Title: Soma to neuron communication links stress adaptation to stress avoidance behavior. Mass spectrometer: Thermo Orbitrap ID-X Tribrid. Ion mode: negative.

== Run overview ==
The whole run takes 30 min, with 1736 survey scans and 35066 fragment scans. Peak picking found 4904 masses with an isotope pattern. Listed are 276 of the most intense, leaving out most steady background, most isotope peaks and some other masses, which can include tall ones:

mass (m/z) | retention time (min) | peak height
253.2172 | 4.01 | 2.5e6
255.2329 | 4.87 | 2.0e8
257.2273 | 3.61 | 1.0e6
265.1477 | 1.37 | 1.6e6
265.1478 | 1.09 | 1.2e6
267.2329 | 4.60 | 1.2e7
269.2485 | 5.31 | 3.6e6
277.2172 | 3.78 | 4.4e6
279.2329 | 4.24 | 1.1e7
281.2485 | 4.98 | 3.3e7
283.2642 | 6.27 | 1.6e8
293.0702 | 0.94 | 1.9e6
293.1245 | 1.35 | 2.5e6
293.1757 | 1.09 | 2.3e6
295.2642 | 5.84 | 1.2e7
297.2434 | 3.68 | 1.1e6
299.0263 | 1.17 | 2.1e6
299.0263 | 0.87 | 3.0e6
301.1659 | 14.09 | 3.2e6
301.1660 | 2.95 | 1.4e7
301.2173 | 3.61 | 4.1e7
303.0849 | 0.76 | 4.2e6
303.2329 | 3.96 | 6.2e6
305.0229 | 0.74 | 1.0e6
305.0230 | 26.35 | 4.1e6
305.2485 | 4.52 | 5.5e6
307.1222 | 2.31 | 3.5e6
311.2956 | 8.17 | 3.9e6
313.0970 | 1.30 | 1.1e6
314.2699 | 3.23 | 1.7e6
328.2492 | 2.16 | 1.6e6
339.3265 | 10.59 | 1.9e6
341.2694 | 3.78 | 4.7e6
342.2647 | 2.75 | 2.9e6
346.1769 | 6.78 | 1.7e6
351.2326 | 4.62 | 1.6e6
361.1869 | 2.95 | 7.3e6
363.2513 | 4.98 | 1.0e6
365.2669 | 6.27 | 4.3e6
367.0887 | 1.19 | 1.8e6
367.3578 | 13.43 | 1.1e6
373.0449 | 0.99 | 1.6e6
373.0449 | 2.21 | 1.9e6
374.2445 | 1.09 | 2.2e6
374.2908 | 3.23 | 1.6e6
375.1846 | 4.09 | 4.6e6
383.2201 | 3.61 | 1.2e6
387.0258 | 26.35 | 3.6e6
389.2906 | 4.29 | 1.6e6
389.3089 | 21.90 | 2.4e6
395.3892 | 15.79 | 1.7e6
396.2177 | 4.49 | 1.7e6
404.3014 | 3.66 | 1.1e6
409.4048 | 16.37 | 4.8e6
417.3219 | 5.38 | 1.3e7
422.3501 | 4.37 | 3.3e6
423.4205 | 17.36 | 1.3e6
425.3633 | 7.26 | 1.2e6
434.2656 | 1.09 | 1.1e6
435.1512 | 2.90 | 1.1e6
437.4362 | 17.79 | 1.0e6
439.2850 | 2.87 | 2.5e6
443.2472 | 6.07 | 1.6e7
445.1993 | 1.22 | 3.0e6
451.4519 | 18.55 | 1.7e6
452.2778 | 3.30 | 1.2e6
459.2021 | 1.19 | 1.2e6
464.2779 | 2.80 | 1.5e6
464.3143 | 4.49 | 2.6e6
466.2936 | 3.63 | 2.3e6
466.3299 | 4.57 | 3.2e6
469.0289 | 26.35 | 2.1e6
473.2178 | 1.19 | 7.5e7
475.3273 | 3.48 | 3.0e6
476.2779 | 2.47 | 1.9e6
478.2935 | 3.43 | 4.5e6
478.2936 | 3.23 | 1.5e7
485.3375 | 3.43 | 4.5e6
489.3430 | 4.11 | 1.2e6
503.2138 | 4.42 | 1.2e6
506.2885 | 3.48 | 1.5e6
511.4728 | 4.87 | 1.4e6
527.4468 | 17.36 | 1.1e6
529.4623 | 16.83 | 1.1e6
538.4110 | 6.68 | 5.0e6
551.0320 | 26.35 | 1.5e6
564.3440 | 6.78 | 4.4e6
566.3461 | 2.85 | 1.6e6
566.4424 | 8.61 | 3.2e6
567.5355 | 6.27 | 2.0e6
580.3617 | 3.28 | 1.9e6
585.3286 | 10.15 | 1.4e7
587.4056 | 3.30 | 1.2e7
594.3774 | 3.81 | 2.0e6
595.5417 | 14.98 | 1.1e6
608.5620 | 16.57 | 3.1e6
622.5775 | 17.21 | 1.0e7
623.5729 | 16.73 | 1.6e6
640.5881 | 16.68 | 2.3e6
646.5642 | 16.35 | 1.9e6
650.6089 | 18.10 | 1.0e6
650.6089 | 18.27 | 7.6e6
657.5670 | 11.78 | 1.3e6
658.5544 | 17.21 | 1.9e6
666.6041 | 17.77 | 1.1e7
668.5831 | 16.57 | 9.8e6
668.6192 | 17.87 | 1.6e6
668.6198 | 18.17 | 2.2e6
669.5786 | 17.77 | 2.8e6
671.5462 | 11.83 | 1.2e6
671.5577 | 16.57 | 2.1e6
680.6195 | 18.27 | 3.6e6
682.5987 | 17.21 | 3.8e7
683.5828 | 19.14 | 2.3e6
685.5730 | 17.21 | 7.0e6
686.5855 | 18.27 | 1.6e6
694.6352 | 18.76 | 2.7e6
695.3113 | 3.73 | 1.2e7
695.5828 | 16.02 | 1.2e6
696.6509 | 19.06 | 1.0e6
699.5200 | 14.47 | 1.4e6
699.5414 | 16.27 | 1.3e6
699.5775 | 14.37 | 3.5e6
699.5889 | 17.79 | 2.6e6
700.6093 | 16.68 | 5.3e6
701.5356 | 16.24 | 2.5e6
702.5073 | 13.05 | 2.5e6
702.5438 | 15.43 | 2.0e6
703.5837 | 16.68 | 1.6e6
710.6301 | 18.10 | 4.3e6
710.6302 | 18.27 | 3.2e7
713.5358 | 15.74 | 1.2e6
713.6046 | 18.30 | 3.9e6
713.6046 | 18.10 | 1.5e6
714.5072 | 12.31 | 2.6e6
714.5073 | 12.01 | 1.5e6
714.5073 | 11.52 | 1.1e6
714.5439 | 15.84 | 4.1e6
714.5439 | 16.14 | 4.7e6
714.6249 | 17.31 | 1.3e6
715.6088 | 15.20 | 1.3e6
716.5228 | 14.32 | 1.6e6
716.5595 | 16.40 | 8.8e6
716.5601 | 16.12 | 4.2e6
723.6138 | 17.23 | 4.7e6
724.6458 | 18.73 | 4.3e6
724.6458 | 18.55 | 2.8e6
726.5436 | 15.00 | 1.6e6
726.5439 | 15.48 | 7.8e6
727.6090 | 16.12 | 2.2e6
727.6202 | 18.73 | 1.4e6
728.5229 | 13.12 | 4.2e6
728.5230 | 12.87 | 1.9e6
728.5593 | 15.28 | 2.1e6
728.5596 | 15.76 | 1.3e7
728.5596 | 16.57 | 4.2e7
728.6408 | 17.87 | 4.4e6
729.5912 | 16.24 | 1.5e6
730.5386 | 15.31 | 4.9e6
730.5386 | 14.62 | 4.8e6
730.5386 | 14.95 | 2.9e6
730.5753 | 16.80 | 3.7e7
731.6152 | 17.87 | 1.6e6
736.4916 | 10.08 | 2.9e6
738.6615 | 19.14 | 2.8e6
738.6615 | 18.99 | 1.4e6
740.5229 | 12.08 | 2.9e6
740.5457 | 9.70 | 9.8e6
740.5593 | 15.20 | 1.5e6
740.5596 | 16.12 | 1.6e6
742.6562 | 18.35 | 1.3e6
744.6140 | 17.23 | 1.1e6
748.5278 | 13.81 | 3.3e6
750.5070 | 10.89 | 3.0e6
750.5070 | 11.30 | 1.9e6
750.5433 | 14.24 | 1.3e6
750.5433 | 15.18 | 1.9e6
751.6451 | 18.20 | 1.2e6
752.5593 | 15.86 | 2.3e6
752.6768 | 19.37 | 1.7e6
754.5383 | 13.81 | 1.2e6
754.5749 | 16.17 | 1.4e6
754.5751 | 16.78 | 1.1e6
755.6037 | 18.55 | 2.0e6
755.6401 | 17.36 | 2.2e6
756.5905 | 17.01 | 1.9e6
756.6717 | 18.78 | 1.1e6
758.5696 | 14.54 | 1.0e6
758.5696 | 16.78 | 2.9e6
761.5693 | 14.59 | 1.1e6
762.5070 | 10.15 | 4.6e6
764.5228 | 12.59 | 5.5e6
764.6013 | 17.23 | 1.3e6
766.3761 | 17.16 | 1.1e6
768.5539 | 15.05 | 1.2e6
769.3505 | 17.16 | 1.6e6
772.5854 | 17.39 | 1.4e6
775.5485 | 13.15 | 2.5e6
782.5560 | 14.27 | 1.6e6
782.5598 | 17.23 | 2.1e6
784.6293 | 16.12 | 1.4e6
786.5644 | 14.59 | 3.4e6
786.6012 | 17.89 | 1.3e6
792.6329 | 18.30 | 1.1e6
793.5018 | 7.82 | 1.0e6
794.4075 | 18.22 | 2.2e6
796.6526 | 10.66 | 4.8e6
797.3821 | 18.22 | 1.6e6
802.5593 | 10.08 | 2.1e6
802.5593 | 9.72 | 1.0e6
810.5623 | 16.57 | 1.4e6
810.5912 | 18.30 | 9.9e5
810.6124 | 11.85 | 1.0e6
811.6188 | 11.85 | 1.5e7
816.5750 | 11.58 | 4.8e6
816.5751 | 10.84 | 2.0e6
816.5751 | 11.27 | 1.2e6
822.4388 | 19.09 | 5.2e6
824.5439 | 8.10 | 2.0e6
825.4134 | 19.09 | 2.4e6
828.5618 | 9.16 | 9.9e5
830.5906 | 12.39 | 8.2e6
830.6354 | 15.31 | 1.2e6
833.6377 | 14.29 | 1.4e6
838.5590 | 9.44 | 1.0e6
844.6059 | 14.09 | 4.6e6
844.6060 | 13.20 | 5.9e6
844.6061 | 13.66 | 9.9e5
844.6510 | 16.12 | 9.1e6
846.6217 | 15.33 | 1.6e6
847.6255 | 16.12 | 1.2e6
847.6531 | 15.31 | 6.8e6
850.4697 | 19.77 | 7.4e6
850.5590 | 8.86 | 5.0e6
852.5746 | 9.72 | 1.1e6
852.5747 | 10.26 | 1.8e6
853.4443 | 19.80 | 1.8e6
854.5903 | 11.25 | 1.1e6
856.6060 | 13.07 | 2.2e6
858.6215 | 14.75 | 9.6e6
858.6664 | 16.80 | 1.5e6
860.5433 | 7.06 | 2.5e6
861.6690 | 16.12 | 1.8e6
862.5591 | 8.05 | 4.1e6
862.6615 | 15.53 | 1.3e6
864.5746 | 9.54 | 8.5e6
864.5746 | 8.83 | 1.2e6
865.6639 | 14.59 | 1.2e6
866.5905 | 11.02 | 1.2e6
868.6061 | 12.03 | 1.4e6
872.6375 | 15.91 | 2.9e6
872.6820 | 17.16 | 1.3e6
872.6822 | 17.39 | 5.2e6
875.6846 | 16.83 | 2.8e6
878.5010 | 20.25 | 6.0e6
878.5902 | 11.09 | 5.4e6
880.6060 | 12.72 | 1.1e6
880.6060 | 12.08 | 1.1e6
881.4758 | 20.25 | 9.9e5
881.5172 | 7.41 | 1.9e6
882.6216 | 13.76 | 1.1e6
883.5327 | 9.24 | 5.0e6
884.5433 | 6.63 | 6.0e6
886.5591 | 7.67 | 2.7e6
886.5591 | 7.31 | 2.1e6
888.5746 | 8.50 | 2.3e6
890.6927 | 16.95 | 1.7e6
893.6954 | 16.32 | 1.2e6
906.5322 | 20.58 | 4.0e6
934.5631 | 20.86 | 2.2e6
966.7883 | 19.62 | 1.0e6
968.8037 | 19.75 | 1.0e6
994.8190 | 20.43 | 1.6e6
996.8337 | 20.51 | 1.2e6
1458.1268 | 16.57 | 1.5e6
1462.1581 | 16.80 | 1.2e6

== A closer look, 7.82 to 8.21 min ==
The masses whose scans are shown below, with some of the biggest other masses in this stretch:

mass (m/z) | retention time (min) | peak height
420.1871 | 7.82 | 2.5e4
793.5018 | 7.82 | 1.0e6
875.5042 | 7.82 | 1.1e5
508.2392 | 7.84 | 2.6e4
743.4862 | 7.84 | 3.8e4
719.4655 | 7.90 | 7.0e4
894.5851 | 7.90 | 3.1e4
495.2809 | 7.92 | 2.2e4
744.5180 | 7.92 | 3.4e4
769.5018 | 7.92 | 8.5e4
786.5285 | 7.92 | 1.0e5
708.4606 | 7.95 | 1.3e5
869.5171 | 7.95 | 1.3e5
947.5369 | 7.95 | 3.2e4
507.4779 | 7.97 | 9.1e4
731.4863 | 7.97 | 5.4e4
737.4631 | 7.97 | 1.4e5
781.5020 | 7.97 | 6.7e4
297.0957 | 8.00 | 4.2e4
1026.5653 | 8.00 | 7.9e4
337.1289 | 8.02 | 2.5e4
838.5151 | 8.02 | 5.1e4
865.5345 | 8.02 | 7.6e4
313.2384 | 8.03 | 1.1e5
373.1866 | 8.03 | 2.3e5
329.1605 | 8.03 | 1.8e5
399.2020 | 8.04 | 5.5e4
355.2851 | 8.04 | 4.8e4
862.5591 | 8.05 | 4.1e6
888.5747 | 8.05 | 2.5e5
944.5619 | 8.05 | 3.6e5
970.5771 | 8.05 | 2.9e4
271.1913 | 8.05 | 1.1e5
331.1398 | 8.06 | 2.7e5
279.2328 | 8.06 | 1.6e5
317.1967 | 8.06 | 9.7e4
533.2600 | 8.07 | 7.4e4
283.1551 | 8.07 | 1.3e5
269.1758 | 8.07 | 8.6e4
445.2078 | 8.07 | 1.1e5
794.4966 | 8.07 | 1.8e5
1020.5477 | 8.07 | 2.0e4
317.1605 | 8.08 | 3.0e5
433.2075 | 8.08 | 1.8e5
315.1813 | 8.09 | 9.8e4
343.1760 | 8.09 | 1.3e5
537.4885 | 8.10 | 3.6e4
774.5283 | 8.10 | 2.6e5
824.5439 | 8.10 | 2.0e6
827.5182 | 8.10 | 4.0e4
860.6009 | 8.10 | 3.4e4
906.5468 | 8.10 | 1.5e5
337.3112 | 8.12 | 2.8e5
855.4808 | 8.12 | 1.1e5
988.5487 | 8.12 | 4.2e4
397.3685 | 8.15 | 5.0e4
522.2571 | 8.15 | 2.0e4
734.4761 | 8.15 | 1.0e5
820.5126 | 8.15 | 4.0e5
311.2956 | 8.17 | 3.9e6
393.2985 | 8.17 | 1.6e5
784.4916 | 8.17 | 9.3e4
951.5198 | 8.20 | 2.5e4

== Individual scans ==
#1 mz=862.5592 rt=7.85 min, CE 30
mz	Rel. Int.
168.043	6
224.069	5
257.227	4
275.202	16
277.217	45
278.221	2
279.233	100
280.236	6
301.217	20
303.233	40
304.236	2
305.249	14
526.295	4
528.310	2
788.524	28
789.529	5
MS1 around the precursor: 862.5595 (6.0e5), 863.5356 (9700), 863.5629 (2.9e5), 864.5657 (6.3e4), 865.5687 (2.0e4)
Lipid: PC 38:7 (C46H78NO8P, [M+CH3COO]-).
Peak formulas, by exact mass:
788.524 = C45H75NO8P- loss of C3H6O2
305.249 = C20H33O2-
303.233 = C20H31O2-
301.217 = C20H29O2-
279.233 = C18H31O2-
277.217 = C18H29O2-
275.202 = C18H27O2-
224.069 = C7H15NO5P-
168.043 = C4H11NO4P-

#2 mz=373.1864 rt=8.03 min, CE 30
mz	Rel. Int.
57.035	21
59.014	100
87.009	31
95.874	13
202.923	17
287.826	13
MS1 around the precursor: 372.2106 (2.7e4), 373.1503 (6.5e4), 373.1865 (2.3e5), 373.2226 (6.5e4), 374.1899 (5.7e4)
Composition C18H29O8-; not identified further.
Peak formulas, by exact mass:
87.009 = C3H3O3-
59.014 = C2H3O2-
57.035 = C3H5O-

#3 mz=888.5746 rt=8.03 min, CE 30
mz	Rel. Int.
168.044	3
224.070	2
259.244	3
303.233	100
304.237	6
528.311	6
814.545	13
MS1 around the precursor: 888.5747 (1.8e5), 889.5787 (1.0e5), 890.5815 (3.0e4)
Composition C50H83NO10P-; not identified further. Class: Glycerophospholipids.
Peak formulas, by exact mass:
303.233 = C20H31O2-

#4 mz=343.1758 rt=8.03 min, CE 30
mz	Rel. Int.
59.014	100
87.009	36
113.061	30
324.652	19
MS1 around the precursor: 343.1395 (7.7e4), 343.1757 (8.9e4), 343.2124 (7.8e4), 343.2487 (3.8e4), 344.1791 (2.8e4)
Composition C17H27O7-; not identified further.
Peak formulas, by exact mass:
113.061 = C6H9O2-
87.009 = C3H3O3-
59.014 = C2H3O2-

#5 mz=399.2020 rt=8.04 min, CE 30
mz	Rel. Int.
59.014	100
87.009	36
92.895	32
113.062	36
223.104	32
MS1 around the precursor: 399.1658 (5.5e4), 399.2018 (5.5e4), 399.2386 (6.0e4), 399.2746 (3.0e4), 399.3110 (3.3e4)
Composition C20H31O8-; not identified further.
Peak formulas, by exact mass:
113.062 = C6H9O2-
87.009 = C3H3O3-
59.014 = C2H3O2-

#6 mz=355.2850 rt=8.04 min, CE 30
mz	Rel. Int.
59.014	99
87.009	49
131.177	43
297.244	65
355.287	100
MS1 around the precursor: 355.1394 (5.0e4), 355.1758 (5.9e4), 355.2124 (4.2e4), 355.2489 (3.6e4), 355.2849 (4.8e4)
Composition C21H39O4-; not identified further.
Peak formulas, by exact mass:
355.287 = precursor
297.244 = C18H33O3- loss of C3H6O
87.009 = C3H3O3-
59.014 = C2H3O2-

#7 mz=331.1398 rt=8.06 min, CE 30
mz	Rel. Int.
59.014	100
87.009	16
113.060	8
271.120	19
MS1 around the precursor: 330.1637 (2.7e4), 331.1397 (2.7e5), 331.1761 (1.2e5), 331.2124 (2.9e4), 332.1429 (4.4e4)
Composition C15H23O8-; not identified further.
Peak formulas, by exact mass:
113.060 = C6H9O2-
87.009 = C3H3O3-
59.014 = C2H3O2-

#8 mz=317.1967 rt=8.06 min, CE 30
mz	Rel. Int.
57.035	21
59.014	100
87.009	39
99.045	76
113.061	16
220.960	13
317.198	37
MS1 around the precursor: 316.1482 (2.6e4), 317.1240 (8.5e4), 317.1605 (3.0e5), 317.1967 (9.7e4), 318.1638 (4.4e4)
Composition C16H29O6-; not identified further.
Peak formulas, by exact mass:
317.198 = precursor
113.061 = C6H9O2-
99.045 = C5H7O2-
87.009 = C3H3O3-
59.014 = C2H3O2-
57.035 = C3H5O-

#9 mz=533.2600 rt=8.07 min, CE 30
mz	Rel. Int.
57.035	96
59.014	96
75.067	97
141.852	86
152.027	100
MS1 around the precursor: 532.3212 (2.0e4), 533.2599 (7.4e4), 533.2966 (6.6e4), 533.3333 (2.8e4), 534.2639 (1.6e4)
Best ion formula, uncertain: C25H41O12-. This ion alone may not settle the call. The spectrum may be mixed.
Peak formulas, by exact mass:
59.014 = C2H3O2-
57.035 = C3H5O-

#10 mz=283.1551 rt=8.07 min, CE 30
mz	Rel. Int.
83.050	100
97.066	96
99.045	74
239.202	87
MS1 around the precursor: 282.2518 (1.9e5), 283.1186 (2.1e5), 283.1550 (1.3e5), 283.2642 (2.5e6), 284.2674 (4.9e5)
Composition C15H23O5-; not identified further.
Peak formulas, by exact mass:
99.045 = C5H7O2- loss of C10H16O3
97.066 = C6H9O- loss of C9H14O4
83.050 = C5H7O-

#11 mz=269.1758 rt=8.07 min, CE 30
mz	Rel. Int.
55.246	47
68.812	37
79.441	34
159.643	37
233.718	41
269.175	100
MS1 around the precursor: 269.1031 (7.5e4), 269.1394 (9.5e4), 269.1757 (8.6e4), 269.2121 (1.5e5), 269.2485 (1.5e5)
Best ion formula, uncertain: C15H25O4-. A better scan would help confirm this. The spectrum may be mixed.

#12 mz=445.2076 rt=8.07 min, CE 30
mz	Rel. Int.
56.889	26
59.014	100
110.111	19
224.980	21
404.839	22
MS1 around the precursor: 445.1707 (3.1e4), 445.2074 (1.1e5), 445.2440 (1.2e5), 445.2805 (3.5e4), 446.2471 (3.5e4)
Best ion formula, uncertain: C21H33O10-. A better scan would help confirm this. The spectrum may be mixed.
Peak formulas, by exact mass:
59.014 = C2H3O2-

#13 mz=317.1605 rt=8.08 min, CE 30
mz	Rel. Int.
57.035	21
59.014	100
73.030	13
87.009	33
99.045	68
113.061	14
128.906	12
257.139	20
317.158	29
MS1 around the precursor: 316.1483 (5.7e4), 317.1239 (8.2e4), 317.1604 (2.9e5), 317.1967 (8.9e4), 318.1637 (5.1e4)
Composition C15H25O7-; not identified further.
Peak formulas, by exact mass:
317.158 = precursor
257.139 = C13H21O5- loss of C2H4O2
113.061 = C6H9O2-
99.045 = C5H7O2-
87.009 = C3H3O3-
73.030 = C3H5O2-
59.014 = C2H3O2-
57.035 = C3H5O-

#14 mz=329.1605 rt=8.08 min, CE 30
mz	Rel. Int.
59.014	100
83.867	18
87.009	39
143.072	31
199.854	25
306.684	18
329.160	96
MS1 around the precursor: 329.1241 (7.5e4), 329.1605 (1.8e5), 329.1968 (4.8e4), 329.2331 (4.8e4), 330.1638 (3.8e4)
Composition C16H25O7-; not identified further. A better scan would help confirm this. The spectrum may be mixed.
Peak formulas, by exact mass:
329.160 = precursor
143.072 = C7H11O3- loss of C9H14O4
87.009 = C3H3O3-
59.014 = C2H3O2-

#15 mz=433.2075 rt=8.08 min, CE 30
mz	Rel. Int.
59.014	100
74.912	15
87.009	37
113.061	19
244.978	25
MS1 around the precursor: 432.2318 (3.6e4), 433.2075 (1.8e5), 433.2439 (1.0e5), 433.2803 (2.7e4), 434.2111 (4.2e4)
Best ion formula, uncertain: C20H33O10-.
Peak formulas, by exact mass:
113.061 = C6H9O2-
87.009 = C3H3O3-
59.014 = C2H3O2-

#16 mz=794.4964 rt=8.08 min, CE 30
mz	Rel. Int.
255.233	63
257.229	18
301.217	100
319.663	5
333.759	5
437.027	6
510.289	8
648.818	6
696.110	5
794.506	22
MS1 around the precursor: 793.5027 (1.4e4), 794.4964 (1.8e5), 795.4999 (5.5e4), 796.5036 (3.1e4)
Tentatively the lipid PE 38:6;O2 (C43H74NO10P, [M-H]-). A better scan would help confirm this.
Peak formulas, by exact mass:
794.506 = precursor
301.217 = C20H29O2-
255.233 = C16H31O2-

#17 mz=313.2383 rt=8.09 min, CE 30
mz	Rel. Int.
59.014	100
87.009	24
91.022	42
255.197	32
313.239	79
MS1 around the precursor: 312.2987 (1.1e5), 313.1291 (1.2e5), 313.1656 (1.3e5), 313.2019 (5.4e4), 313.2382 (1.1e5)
Best ion formula, uncertain: C18H33O4-. The spectrum may be mixed.
Peak formulas, by exact mass:
313.239 = precursor
255.197 = C15H27O3- loss of C3H6O
87.009 = C3H3O3-
59.014 = C2H3O2-

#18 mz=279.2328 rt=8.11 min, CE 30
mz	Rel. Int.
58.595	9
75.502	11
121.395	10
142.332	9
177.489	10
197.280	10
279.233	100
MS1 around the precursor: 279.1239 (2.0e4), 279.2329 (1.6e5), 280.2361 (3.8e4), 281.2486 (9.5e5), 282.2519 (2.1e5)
Best ion formula, uncertain: C18H31O2-. This ion alone may not settle the call.

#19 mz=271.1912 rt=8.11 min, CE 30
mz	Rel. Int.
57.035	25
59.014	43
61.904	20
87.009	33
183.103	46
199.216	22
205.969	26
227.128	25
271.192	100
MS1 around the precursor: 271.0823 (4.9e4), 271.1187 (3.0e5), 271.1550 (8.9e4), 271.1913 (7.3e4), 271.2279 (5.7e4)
Composition C15H27O4-; not identified further.
Peak formulas, by exact mass:
271.192 = precursor
227.128 = C12H19O4- loss of C3H8
183.103 = C10H15O3- loss of C5H12O
87.009 = C3H3O3- loss of C12H24O
59.014 = C2H3O2-
57.035 = C3H5O-

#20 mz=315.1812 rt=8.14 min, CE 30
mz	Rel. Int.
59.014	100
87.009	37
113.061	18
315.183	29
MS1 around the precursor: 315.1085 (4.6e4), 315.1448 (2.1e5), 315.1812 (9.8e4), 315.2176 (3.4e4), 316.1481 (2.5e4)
Composition C16H27O6-; not identified further.
Peak formulas, by exact mass:
315.183 = precursor
113.061 = C6H9O2-
87.009 = C3H3O3-
59.014 = C2H3O2-

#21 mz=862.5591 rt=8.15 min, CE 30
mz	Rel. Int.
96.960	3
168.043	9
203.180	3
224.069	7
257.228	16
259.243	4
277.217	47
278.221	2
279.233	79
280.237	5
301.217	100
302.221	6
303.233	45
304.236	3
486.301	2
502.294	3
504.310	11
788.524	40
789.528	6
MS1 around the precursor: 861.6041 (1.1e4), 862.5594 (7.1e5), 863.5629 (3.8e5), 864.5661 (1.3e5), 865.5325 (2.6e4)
Fragments are those of a phosphatidylcholine. Mass fits PC 38:7, C46H78NO8P, as [M+CH3COO]-.
Peak formulas, by exact mass:
788.524 = C45H75NO8P- loss of C3H6O2
504.310 = C25H47NO7P-
303.233 = C20H31O2-
301.217 = C20H29O2-
279.233 = C18H31O2-
277.217 = C18H29O2-
257.228 = C19H29-
224.069 = C7H15NO5P-
168.043 = C4H11NO4P-

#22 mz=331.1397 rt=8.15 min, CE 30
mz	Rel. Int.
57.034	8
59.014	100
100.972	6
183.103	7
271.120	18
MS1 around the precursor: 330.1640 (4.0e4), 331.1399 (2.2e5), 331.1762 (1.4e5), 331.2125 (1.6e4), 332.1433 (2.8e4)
Composition C15H23O8-; not identified further.
Peak formulas, by exact mass:
271.120 = C13H19O6- loss of C2H4O2
183.103 = C10H15O3- loss of C5H8O5
59.014 = C2H3O2-
57.034 = C3H5O-

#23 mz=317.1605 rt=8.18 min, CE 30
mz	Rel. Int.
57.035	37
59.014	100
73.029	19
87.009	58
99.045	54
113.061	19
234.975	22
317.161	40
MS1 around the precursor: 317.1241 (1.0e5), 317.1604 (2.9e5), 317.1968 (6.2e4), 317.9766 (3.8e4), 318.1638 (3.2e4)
Composition C15H25O7-; not identified further.
Peak formulas, by exact mass:
317.161 = precursor
113.061 = C6H9O2-
99.045 = C5H7O2-
87.009 = C3H3O3-
73.029 = C3H5O2-
59.014 = C2H3O2-
57.035 = C3H5O-

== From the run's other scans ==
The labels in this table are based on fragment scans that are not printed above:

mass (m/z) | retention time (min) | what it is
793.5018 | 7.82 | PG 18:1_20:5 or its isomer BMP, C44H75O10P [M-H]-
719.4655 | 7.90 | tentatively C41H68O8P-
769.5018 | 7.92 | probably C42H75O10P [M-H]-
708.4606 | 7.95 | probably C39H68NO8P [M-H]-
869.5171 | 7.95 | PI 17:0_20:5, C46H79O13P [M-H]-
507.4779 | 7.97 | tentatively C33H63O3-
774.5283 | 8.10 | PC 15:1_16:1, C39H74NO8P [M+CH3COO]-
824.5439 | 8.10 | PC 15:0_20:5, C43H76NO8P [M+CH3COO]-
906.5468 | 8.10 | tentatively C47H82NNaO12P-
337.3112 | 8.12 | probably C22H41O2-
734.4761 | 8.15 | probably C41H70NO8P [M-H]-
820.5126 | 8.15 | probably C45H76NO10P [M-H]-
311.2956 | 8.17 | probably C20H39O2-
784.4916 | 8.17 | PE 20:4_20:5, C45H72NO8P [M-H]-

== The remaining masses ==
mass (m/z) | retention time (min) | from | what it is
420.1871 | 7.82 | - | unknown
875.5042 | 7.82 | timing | probably [M-H+CH3COONa]- of the molecule that gives 793.5018 (PG 18:1_20:5 or its isomer BMP)
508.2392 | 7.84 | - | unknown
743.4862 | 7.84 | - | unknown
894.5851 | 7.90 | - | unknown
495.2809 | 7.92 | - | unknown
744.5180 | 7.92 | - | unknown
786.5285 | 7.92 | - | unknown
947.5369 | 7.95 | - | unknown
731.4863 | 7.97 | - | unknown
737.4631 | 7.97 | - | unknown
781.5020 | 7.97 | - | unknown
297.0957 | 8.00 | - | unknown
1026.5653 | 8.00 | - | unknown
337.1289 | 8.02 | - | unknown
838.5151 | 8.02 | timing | probably [M+Cl]- of the molecule that gives 862.5591 (PC 38:7)
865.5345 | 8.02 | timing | probably [M+NO3]- of the molecule that gives 862.5591 (PC 38:7)
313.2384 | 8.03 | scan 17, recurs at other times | tentatively C18H33O4- (the spectrum may be mixed) (perhaps background, or a peak's tail)
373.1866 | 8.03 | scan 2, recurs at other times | C18H29O8- (perhaps background, or a peak's tail)
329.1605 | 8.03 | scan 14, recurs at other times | probably C16H25O7- (the spectrum may be mixed) (perhaps background, or a peak's tail)
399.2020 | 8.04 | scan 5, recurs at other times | C20H31O8- (perhaps background, or a peak's tail)
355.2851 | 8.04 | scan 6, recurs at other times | C21H39O4- (perhaps background, or a peak's tail)
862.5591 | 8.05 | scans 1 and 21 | PC 38:7, C46H78NO8P [M+CH3COO]-
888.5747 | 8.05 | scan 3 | C50H83NO10P-
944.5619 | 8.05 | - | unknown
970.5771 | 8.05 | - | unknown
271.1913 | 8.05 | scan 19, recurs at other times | C15H27O4- (perhaps background, or a peak's tail)
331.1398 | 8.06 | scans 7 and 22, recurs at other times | C15H23O8- (perhaps background, or a peak's tail)
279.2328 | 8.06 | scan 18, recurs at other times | tentatively C18H31O2- (perhaps background, or a peak's tail)
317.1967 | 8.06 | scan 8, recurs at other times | C16H29O6- (perhaps background, or a peak's tail)
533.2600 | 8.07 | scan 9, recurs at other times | tentatively C25H41O12- (the spectrum may be mixed) (perhaps background, or a peak's tail)
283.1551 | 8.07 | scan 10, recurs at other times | C15H23O5- (perhaps background, or a peak's tail)
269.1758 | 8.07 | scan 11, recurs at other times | tentatively C15H25O4- (the spectrum may be mixed) (perhaps background, or a peak's tail)
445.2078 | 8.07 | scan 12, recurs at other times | tentatively C21H33O10- (the spectrum may be mixed) (perhaps background, or a peak's tail)
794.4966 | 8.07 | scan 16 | tentatively PE 38:6;O2, C43H74NO10P [M-H]-
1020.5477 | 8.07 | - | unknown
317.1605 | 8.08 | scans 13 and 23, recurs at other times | C15H25O7- (perhaps background, or a peak's tail)
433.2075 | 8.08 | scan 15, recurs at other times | tentatively C20H33O10- (perhaps background, or a peak's tail)
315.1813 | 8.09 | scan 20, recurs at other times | C16H27O6- (perhaps background, or a peak's tail)
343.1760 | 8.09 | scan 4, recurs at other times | C17H27O7- (perhaps background, or a peak's tail)
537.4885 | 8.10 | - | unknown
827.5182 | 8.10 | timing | probably [M+NO3]- of the molecule that gives 824.5439 (PC 15:0_20:5)
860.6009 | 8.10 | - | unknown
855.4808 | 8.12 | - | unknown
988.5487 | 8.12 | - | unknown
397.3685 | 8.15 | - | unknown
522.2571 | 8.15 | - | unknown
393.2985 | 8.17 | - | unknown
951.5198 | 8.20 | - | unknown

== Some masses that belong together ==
- At 7.82 min, 2 masses probably come from one molecule, PG 18:1_20:5 or its isomer BMP (C44H75O10P): 793.5018 [M-H]- and 875.5042 [M-H+CH3COONa]-.
- At 8.05 min, 3 masses probably come from one molecule, PC 38:7 (C46H78NO8P): 862.5591 [M+CH3COO]-, 838.5151 [M+Cl]- and 865.5345 [M+NO3]-.
- At 8.10 min, 2 masses probably come from one molecule, PC 15:0_20:5 (C43H76NO8P): 824.5439 [M+CH3COO]- and 827.5182 [M+NO3]-.